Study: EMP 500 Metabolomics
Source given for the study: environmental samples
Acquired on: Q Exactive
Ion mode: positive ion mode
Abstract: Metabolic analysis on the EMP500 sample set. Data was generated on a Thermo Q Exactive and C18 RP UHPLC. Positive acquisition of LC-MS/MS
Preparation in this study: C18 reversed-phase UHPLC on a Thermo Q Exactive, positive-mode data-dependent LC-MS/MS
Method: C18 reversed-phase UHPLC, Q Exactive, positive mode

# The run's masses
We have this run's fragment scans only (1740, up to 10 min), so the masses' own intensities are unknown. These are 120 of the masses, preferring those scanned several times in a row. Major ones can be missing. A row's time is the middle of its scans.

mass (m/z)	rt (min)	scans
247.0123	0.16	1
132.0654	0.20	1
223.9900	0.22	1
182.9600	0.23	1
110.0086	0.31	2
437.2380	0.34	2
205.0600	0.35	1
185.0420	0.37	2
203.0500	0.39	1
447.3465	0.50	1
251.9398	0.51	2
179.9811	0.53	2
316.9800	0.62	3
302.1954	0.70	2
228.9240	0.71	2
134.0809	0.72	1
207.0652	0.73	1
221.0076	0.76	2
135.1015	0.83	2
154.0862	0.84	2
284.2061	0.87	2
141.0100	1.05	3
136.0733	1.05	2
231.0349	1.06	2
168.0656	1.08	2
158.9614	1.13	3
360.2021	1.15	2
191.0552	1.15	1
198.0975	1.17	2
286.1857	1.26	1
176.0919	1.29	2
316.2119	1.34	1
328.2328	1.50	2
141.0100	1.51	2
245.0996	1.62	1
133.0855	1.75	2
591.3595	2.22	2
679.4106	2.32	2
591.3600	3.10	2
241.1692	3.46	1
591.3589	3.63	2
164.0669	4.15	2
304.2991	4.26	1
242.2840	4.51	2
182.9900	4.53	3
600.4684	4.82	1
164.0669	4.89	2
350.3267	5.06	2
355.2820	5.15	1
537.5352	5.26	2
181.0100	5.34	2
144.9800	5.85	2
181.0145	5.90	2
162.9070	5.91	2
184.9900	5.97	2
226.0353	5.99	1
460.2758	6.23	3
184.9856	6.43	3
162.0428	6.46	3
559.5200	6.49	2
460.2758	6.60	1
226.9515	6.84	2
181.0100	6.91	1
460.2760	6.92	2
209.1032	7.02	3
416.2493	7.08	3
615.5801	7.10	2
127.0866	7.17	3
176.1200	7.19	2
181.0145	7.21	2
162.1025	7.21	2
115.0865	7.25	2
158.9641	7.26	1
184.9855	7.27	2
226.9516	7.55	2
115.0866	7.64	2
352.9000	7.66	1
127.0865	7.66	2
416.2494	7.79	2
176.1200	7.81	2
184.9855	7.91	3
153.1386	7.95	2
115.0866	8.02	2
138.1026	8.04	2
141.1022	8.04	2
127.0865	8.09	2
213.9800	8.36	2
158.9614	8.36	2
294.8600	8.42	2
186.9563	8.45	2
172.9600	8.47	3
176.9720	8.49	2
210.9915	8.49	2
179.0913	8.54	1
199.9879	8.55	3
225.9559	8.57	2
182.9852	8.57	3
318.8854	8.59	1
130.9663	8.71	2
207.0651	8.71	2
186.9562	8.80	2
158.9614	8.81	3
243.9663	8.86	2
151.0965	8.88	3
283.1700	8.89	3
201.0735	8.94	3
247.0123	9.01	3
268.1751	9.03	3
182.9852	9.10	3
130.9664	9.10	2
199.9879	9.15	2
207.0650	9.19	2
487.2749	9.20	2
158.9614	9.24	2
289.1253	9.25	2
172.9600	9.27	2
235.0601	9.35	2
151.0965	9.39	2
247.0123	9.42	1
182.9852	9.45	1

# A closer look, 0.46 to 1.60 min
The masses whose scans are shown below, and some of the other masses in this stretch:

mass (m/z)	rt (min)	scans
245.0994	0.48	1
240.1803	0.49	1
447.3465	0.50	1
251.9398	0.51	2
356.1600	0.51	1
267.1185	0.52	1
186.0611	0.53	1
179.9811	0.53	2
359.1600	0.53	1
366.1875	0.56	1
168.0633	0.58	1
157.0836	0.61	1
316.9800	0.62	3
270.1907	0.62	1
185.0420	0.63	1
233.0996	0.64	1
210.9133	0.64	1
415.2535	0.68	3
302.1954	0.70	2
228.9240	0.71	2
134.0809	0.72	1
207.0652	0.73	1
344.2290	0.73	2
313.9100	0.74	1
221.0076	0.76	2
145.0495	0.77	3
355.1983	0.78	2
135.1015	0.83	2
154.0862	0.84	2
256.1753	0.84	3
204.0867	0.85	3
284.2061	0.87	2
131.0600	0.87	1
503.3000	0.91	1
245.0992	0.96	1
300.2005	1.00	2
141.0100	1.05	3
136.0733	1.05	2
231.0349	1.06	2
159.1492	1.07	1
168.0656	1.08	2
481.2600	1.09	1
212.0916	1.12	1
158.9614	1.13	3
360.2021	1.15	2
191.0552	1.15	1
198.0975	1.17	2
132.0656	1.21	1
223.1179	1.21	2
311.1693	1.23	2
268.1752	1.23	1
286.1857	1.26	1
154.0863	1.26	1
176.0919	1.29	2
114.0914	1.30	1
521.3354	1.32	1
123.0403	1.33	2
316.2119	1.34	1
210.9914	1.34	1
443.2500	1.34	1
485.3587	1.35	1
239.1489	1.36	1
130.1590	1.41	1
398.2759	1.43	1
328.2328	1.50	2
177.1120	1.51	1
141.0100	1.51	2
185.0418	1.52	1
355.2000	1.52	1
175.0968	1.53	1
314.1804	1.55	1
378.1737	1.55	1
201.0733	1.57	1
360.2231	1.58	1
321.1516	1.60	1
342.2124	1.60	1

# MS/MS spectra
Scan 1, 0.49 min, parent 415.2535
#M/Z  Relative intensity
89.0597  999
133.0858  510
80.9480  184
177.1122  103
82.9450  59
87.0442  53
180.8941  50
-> C18H38O10, [M+H]+: Nonaethylene glycol or an isomer (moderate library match). C(COCCOCCOCCOCCOCCOCCOCCO)OCCO. Class: Organic oxygen compounds / Organooxygen compounds.
Peak formulas, by exact mass: 87.0442 C4H7O2+; 89.0597 C4H9O2+

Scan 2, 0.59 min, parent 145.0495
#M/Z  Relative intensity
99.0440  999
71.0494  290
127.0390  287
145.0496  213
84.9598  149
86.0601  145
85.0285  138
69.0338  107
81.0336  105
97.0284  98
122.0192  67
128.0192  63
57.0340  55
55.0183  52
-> Composition C6H9O4+; not identified further. Estimated probability 1.00.
Peak formulas, by exact mass: 55.0183 C3H3O+ loss of C3H6O3; 57.0340 C3H5O+ loss of C3H4O3; 69.0338 C4H5O+ loss of C2H4O3; 71.0494 C4H7O+ loss of C2H2O3; 81.0336 C5H5O+ loss of CH2O2 + H2O; 85.0285 C4H5O2+ loss of C2H4O2; 97.0284 C5H5O2+ loss of CH4O2; 99.0440 C5H7O2+ loss of CH2O2; 127.0390 C6H7O3+ loss of H2O; 145.0496 C6H9O4+ (precursor)

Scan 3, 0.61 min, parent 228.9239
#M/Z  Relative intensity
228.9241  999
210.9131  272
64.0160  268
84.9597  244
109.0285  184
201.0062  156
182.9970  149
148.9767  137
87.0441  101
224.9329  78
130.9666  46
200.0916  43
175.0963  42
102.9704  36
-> Neutral losses: H2O to 210.9131.

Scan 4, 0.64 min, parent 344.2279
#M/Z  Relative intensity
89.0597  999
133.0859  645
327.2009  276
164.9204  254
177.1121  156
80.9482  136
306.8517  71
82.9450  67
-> heptaethylene glycol, OCCOCCOCCOCCOCCOCCOCCO; C14H30O8, [M+NH4]+. No standard was run. Estimated probability 0.93. Class: Organooxygen compounds.
Structure candidates for C14H30O8 [M+NH4]+, most likely first: heptaethylene glycol, OCCOCCOCCOCCOCCOCCOCCO, p=0.93; something else, p=0.07
Peak formulas, by exact mass: 89.0597 C4H9O2+ (piece *CCOCCO); 327.2009 C14H31O8+ loss of NH3

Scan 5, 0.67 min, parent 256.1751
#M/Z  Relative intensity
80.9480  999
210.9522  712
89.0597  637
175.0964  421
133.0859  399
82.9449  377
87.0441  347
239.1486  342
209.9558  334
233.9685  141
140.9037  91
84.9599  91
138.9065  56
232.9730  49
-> Composition C10H26NO6+; not identified further. Much of the strong signal is not assigned to this ion.

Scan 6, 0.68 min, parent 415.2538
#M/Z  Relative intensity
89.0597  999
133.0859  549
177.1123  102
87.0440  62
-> Tentative: Nonaethylene glycol (C18H38O10, [M+H]+), OCCOCCOCCOCCOCCOCCOCCOCCOCCO, or a close isomer. Belongs to Organic oxygen compounds / Organooxygen compounds.
Peak formulas, by exact mass: 87.0440 C4H7O2+; 89.0597 C4H9O2+

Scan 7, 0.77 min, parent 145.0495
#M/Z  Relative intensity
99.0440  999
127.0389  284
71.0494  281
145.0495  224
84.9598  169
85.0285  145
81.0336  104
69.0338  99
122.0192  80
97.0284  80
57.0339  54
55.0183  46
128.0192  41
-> Level 3: related to the [M+H-H2O]+ ion of Monomethyl glutaric acid, COC(=O)CCCC(=O)O, with +O (+15.9949 Da). That gives C6H9O4+. The link is tentative.
Peak formulas, by exact mass: 55.0183 C3H3O+ loss of C3H6O3; 57.0339 C3H5O+ loss of C3H4O3; 69.0338 C4H5O+ loss of C2H4O3; 71.0494 C4H7O+ loss of C2H2O3; 81.0336 C5H5O+ loss of CH2O2 + H2O; 85.0285 C4H5O2+ loss of C2H4O2; 97.0284 C5H5O2+ loss of CH4O2; 99.0440 C5H7O2+ loss of CH2O2; 127.0389 C6H7O3+ loss of H2O; 145.0495 C6H9O4+ (precursor)

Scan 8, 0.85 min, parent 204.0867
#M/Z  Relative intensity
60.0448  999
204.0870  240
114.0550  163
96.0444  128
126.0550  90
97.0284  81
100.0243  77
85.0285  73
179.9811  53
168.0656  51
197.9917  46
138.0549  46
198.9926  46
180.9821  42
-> Composition C8H14NO5+; not identified further. Estimated probability 1.00. Class: Organooxygen compounds.
Peak formulas, by exact mass: 60.0448 C2H6NO+; 85.0285 C4H5O2+; 96.0444 C5H6NO+; 97.0284 C5H5O2+; 114.0550 C5H8NO2+ loss of C3H6O3; 126.0550 C6H8NO2+ loss of C2H6O3; 138.0549 C7H8NO2+; 168.0656 C8H10NO3+ loss of 2 H2O; 204.0870 C8H14NO5+ (precursor)

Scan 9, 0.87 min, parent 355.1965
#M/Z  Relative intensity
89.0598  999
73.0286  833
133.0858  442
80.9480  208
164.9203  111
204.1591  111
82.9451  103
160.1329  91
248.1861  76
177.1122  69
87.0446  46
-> Ion C15H31O9+, likely [M+H]+ of C15H30O9; structure open. Estimated probability 0.96. Class: Carboxylic acids and derivatives.
Structure candidates for C15H30O9 [M+H]+, most likely first: O=COCCOCCOCCOCCOCCOCCOCCO (in silico), p=0.22; something else, p=0.78
Peak formulas, by exact mass: 73.0286 C3H5O2+; 87.0446 C4H7O2+; 89.0598 C4H9O2+

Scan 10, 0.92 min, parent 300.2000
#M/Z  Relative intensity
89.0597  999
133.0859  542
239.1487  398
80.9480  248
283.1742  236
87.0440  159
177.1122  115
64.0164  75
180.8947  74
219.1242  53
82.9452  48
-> Hexaethylene glycol, OCCOCCOCCOCCOCCOCCO; C12H26O7, [M+NH4]+. No standard was run. Estimated probability 0.91. Class: Organooxygen compounds.
Structure candidates for C12H26O7 [M+NH4]+, most likely first: Hexaethylene glycol, OCCOCCOCCOCCOCCOCCO, p=0.91; something else, p=0.09
Peak formulas, by exact mass: 87.0440 C4H7O2+; 89.0597 C4H9O2+ (piece *CCOCCO); 239.1487 C10H23O6+ (piece *OCCOCCOCCOCCOCCO); 283.1742 C12H27O7+ loss of NH3

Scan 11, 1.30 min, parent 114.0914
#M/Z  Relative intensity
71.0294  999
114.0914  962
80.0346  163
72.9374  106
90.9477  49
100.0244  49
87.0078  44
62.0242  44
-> Ion formula probably C6H12NO+. Much of the strong signal is not assigned to this ion.

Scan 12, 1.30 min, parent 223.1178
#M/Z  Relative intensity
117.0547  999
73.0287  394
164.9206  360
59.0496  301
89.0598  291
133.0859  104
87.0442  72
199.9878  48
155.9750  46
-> [M+H]+ of C9H18O6, probably 2-[2-[2-(2-hydroxyethoxy)ethoxy]ethoxy]ethyl formate, O=COCCOCCOCCOCCO. Estimated probability 0.70.
Structure candidates for C9H18O6 [M+H]+, most likely first: 2-[2-[2-(2-hydroxyethoxy)ethoxy]ethoxy]ethyl formate, O=COCCOCCOCCOCCO, p=0.70; something else, p=0.30
Peak formulas, by exact mass: 59.0496 C3H7O+; 73.0287 C3H5O2+; 87.0442 C4H7O2+; 89.0598 C4H9O2+ (piece *CCOCCO); 117.0547 C5H9O3+

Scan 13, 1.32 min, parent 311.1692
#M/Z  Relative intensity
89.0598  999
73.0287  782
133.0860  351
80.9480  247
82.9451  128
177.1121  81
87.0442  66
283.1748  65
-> Tentatively O=COCCOCCOCCOCCOCCOCCO or a related isomer (C13H26O8, [M+H]+). Estimated probability 0.52.
Structure candidates for C13H26O8 [M+H]+, most likely first: O=COCCOCCOCCOCCOCCOCCO, p=0.41; something else, p=0.59
Peak formulas, by exact mass: 73.0287 C3H5O2+; 87.0442 C4H7O2+; 89.0598 C4H9O2+; 283.1748 C12H27O7+ loss of CO

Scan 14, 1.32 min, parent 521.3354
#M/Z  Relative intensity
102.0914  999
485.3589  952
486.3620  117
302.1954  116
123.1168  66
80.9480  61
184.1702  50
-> Neutral losses: HCl to 485.3589. Fragments with one fitting formula: 123.1168 C9H15+, 102.0914 C5H12NO+.

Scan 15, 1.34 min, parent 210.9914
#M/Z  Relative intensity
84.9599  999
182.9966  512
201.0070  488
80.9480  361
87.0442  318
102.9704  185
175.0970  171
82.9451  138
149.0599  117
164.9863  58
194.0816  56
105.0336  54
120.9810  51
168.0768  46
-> Neutral losses: CO to 182.9966. Fragments with one fitting formula: 87.0442 C4H7O2+.

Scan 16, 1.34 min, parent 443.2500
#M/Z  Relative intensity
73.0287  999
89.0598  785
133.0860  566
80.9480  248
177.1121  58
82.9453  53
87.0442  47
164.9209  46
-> Ion C19H39O11+, likely [M+H]+ of C19H38O11; structure open. Estimated probability 0.76.
Structure candidates for C19H38O11 [M+H]+, most likely first: O=COCCOCCOCCOCCOCCOCCOCCOCCOCCO (in silico), p=0.17; O=C(O)CCOCCOCCOCCOCCOCCOCCOCCOCCO, p=0.05; something else, p=0.78
Peak formulas, by exact mass: 73.0287 C3H5O2+; 87.0442 C4H7O2+; 89.0598 C4H9O2+

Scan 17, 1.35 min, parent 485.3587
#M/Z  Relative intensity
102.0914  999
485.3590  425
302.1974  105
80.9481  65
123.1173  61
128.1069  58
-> [M+H]+ of C26H48N2O6, probably CC1(C)CC(OC(=O)CCC(=O)OC2CC(C)(C)N(CCO)C(C)(C)C2)CC(C)(C)N1CCO. Estimated probability 0.72. Class: Piperidines.
Structure candidates for C26H48N2O6 [M+H]+, most likely first: CC1(C)CC(OC(=O)CCC(=O)OC2CC(C)(C)N(CCO)C(C)(C)C2)CC(C)(C)N1CCO, p=0.72; CCON1C(C)(C)CC(OC(=O)CCC(=O)OC2CC(C)(C)N(OCC)C(C)(C)C2)CC1(C)C, p=0.04; something else, p=0.24
Peak formulas, by exact mass: 102.0914 C5H12NO+; 123.1173 C9H15+; 128.1069 C7H14NO+; 302.1974 C15H28NO5+ (piece *OC(=O)CCC(=O)OC1CC(C)(C)N(CCO)C(C)(C)C1); 485.3590 C26H49N2O6+ (precursor)

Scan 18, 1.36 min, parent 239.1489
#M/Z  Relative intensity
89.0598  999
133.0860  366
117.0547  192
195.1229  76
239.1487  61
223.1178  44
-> [M+H]+ of C10H22O6, probably pentaethylene glycol, OCCOCCOCCOCCOCCO. Estimated probability 0.85. Class: Organooxygen compounds.
Structure candidates for C10H22O6 [M+H]+, most likely first: pentaethylene glycol, OCCOCCOCCOCCOCCO, p=0.85; something else, p=0.15
Peak formulas, by exact mass: 89.0598 C4H9O2+ (piece *CCOCCO); 117.0547 C5H9O3+; 195.1229 C8H19O5+ loss of C2H4O; 223.1178 C9H19O6+ loss of CH4; 239.1487 C10H23O6+ (precursor)

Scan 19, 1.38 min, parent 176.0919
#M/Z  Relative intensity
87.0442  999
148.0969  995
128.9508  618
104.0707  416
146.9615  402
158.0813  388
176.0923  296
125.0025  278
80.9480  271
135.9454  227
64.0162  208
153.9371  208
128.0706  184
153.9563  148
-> Ion formula probably C7H14NO4+. May be an in-source fragment. Estimated probability 0.55.
Peak formulas, by exact mass: 87.0442 C4H7O2+ loss of C3H7NO2; 104.0707 C4H10NO2+ loss of C3H4O2; 128.0706 C6H10NO2+ loss of CH4O2; 148.0969 C6H14NO3+ loss of CO; 158.0813 C7H12NO3+ loss of H2O; 176.0923 C7H14NO4+ (precursor)

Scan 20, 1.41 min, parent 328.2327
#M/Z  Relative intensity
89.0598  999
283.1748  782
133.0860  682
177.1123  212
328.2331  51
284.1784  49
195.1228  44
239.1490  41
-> Tentatively CCOCCOCCOCCOCCOCCOCCO (C14H30O7, [M+NH4]+). Estimated probability 0.63. Class: Organooxygen compounds.
Structure candidates for C14H30O7 [M+NH4]+, most likely first: CCOCCOCCOCCOCCOCCOCCO, p=0.63; something else, p=0.37
Peak formulas, by exact mass: 89.0598 C4H9O2+; 195.1228 C8H19O5+; 239.1490 C10H23O6+ loss of C4H11NO; 283.1748 C12H27O7+ loss of C2H7N; 328.2331 C14H34NO7+ (precursor)

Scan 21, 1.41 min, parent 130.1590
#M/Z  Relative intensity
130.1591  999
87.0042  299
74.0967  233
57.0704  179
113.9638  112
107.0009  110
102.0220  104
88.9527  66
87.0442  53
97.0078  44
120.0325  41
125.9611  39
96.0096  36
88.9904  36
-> Composition C8H20N+; not identified further.

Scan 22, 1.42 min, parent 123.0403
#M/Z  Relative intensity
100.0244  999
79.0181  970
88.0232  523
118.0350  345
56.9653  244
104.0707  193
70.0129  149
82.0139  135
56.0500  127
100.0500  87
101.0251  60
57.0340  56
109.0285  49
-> Fragments with one fitting formula: 100.0500 C3H6N3O+, 57.0340 C3H5O+, 56.0500 C3H6N+.

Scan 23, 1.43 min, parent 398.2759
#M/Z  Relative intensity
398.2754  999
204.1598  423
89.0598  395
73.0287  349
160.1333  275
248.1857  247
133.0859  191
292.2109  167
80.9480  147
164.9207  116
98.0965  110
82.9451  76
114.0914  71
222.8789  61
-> Tentatively CCN(CCOCCOCCOCCO)CCOCCOCCOCCO (C18H39NO8, [M+H]+). Estimated probability 0.63. Class: Benzene and substituted derivatives.
Structure candidates for C18H39NO8 [M+H]+, most likely first: CCN(CCOCCOCCOCCO)CCOCCOCCOCCO, p=0.63; something else, p=0.37
Peak formulas, by exact mass: 73.0287 C3H5O2+; 89.0598 C4H9O2+; 98.0965 C6H12N+; 114.0914 C6H12NO+; 160.1333 C8H18NO2+; 204.1598 C10H22NO3+; 248.1857 C12H26NO4+; 292.2109 C14H30NO5+; 398.2754 C18H40NO8+ (precursor)

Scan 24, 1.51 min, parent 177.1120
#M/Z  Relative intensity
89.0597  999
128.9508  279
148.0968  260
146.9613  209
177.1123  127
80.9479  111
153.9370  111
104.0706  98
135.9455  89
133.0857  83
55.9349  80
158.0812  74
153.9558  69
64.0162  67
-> Ion formula probably C8H17O4+. Estimated probability 0.88.
Peak formulas, by exact mass: 89.0597 C4H9O2+ loss of C4H8O2

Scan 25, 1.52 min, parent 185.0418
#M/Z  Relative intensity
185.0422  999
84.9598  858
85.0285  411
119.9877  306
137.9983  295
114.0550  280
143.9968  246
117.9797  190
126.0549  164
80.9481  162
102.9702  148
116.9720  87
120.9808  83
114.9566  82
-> Ion formula probably C6H10NaO5+. A better scan would help confirm this. Much of the strong signal is not assigned to this ion.

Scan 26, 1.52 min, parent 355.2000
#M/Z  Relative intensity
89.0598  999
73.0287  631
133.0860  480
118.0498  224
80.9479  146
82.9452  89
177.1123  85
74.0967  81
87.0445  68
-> Fragments with one fitting formula: 118.0498 C4H8NO3+, 89.0598 C4H9O2+, 87.0445 C4H7O2+, 74.0967 C4H12N+, 73.0287 C3H5O2+. Often a marker: 89.0598 (polyethylene glycol unit); isomers are possible.

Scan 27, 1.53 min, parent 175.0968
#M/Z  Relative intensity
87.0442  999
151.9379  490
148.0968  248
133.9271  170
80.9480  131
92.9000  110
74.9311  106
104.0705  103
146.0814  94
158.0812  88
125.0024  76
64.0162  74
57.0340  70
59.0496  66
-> Ion C8H15O4+, likely [M+H]+ of C8H14O4; structure open. Much of the strong signal is not assigned to this ion.

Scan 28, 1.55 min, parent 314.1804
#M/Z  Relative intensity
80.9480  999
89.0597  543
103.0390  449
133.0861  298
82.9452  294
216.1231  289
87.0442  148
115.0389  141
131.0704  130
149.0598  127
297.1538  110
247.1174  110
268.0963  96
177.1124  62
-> Neutral losses: NH3 to 297.1538. Fragments with one fitting formula: 131.0704 C6H11O3+, 115.0389 C5H7O3+, 103.0390 C4H7O3+, 89.0597 C4H9O2+, 87.0442 C4H7O2+. Often a marker: 89.0597 (polyethylene glycol unit); isomers are possible.

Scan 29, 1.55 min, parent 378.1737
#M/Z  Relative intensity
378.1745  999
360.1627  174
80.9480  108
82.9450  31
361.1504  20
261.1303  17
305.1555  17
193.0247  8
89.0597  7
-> Ion formula probably C14H29NNaO9+. Another ion of the same compound would help confirm this. Estimated probability 0.71.
Peak formulas, by exact mass: 89.0597 C4H9O2+; 261.1303 C10H22NaO6+; 360.1627 C14H27NNaO8+ loss of H2O; 378.1745 C14H29NNaO9+ (precursor)

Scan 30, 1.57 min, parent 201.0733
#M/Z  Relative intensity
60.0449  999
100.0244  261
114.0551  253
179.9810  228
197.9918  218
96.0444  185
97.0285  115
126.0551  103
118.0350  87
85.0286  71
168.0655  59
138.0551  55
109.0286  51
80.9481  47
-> Ion formula probably C7H14NaO5+. Another ion of the same compound would help confirm this. Much of the strong signal is not assigned to this ion.

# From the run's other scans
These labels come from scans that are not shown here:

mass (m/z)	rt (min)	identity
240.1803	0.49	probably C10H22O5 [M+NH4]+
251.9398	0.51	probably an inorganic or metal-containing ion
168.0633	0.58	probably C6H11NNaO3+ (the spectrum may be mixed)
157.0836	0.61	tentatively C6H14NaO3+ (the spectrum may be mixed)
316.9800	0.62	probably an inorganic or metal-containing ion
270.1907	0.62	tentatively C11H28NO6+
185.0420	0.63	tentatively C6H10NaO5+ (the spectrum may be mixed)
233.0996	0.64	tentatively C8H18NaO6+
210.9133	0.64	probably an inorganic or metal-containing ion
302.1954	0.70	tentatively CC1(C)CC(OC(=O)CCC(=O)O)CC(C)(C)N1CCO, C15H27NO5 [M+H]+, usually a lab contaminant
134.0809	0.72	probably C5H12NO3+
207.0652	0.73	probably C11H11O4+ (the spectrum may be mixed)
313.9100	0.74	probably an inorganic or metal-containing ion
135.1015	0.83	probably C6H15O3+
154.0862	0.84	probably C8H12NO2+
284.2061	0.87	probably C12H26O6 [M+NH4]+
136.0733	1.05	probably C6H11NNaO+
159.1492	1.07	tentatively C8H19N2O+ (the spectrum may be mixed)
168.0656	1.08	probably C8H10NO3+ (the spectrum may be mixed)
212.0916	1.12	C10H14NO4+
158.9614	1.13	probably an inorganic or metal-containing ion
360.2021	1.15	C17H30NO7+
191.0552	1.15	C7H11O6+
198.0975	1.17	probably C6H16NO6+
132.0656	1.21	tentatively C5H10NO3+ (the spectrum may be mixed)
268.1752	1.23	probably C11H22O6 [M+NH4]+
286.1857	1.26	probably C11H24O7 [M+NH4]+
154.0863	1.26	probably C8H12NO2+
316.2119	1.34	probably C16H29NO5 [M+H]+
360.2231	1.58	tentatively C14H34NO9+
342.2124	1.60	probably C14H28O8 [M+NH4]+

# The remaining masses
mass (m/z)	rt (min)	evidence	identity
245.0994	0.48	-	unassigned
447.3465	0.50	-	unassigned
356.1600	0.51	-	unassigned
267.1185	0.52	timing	probably [M+2Na-H]+ of the molecule that gives 240.1803 (C10H22O5)
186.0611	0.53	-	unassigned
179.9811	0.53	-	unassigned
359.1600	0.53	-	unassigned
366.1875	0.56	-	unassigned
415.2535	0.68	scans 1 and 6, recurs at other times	tentatively Nonaethylene glycol or an isomer, C18H38O10 [M+H]+, usually a lab contaminant (perhaps background, or a peak's tail)
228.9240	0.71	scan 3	unassigned
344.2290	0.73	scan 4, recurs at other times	heptaethylene glycol, C14H30O8 [M+NH4]+, usually a lab contaminant (perhaps background, or a peak's tail)
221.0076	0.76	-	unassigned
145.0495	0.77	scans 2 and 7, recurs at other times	C6H9O4+ (perhaps background, or a peak's tail)
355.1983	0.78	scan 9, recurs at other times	probably C15H30O9 [M+H]+ (perhaps background, or a peak's tail)
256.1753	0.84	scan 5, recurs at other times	probably C10H26NO6+ (the spectrum may be mixed) (perhaps background, or a peak's tail)
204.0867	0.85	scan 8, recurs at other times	C8H14NO5+ (perhaps background, or a peak's tail)
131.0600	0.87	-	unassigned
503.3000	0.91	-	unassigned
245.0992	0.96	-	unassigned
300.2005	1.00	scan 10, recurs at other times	Hexaethylene glycol, C12H26O7 [M+NH4]+, usually a lab contaminant (perhaps background, or a peak's tail)
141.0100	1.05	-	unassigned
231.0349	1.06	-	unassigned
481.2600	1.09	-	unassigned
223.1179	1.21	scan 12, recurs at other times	likely 2-[2-[2-(2-hydroxyethoxy)ethoxy]ethoxy]ethyl formate, C9H18O6 [M+H]+, usually a lab contaminant (perhaps background, or a peak's tail)
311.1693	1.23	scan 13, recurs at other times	tentatively O=COCCOCCOCCOCCOCCOCCO or an isomer, C13H26O8 [M+H]+, usually a lab contaminant (perhaps background, or a peak's tail)
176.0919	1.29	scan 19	tentatively C7H14NO4+
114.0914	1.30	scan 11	tentatively C6H12NO+ (the spectrum may be mixed)
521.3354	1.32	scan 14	unassigned
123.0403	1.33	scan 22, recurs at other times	unassigned (perhaps background, or a peak's tail)
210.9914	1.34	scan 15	unassigned
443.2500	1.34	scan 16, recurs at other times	probably C19H38O11 [M+H]+ (perhaps background, or a peak's tail)
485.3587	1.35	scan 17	likely CC1(C)CC(OC(=O)CCC(=O)OC2CC(C)(C)N(CCO)C(C)(C)C2)CC(C)(C)N1CCO, C26H48N2O6 [M+H]+, usually a lab contaminant
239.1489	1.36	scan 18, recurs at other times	likely pentaethylene glycol, C10H22O6 [M+H]+, usually a lab contaminant (perhaps background, or a peak's tail)
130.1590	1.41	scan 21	probably C8H20N+
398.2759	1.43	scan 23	tentatively CCN(CCOCCOCCOCCO)CCOCCOCCOCCO, C18H39NO8 [M+H]+, usually a lab contaminant
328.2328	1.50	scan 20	tentatively CCOCCOCCOCCOCCOCCOCCO, C14H30O7 [M+NH4]+, usually a lab contaminant
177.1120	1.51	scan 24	tentatively C8H17O4+
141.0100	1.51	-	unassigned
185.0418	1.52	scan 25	tentatively C6H10NaO5+ (the spectrum may be mixed)
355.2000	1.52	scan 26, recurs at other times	unassigned (perhaps background, or a peak's tail)
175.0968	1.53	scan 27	probably C8H14O4 [M+H]+ (the spectrum may be mixed)
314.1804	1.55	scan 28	unassigned
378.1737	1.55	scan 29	tentatively C14H29NNaO9+
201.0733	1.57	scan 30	tentatively C7H14NaO5+ (the spectrum may be mixed)
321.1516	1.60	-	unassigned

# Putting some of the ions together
- At 0.49 min, 2 masses probably come from one molecule, C10H22O5: 240.1803 [M+NH4]+ and 267.1185 [M+2Na-H]+.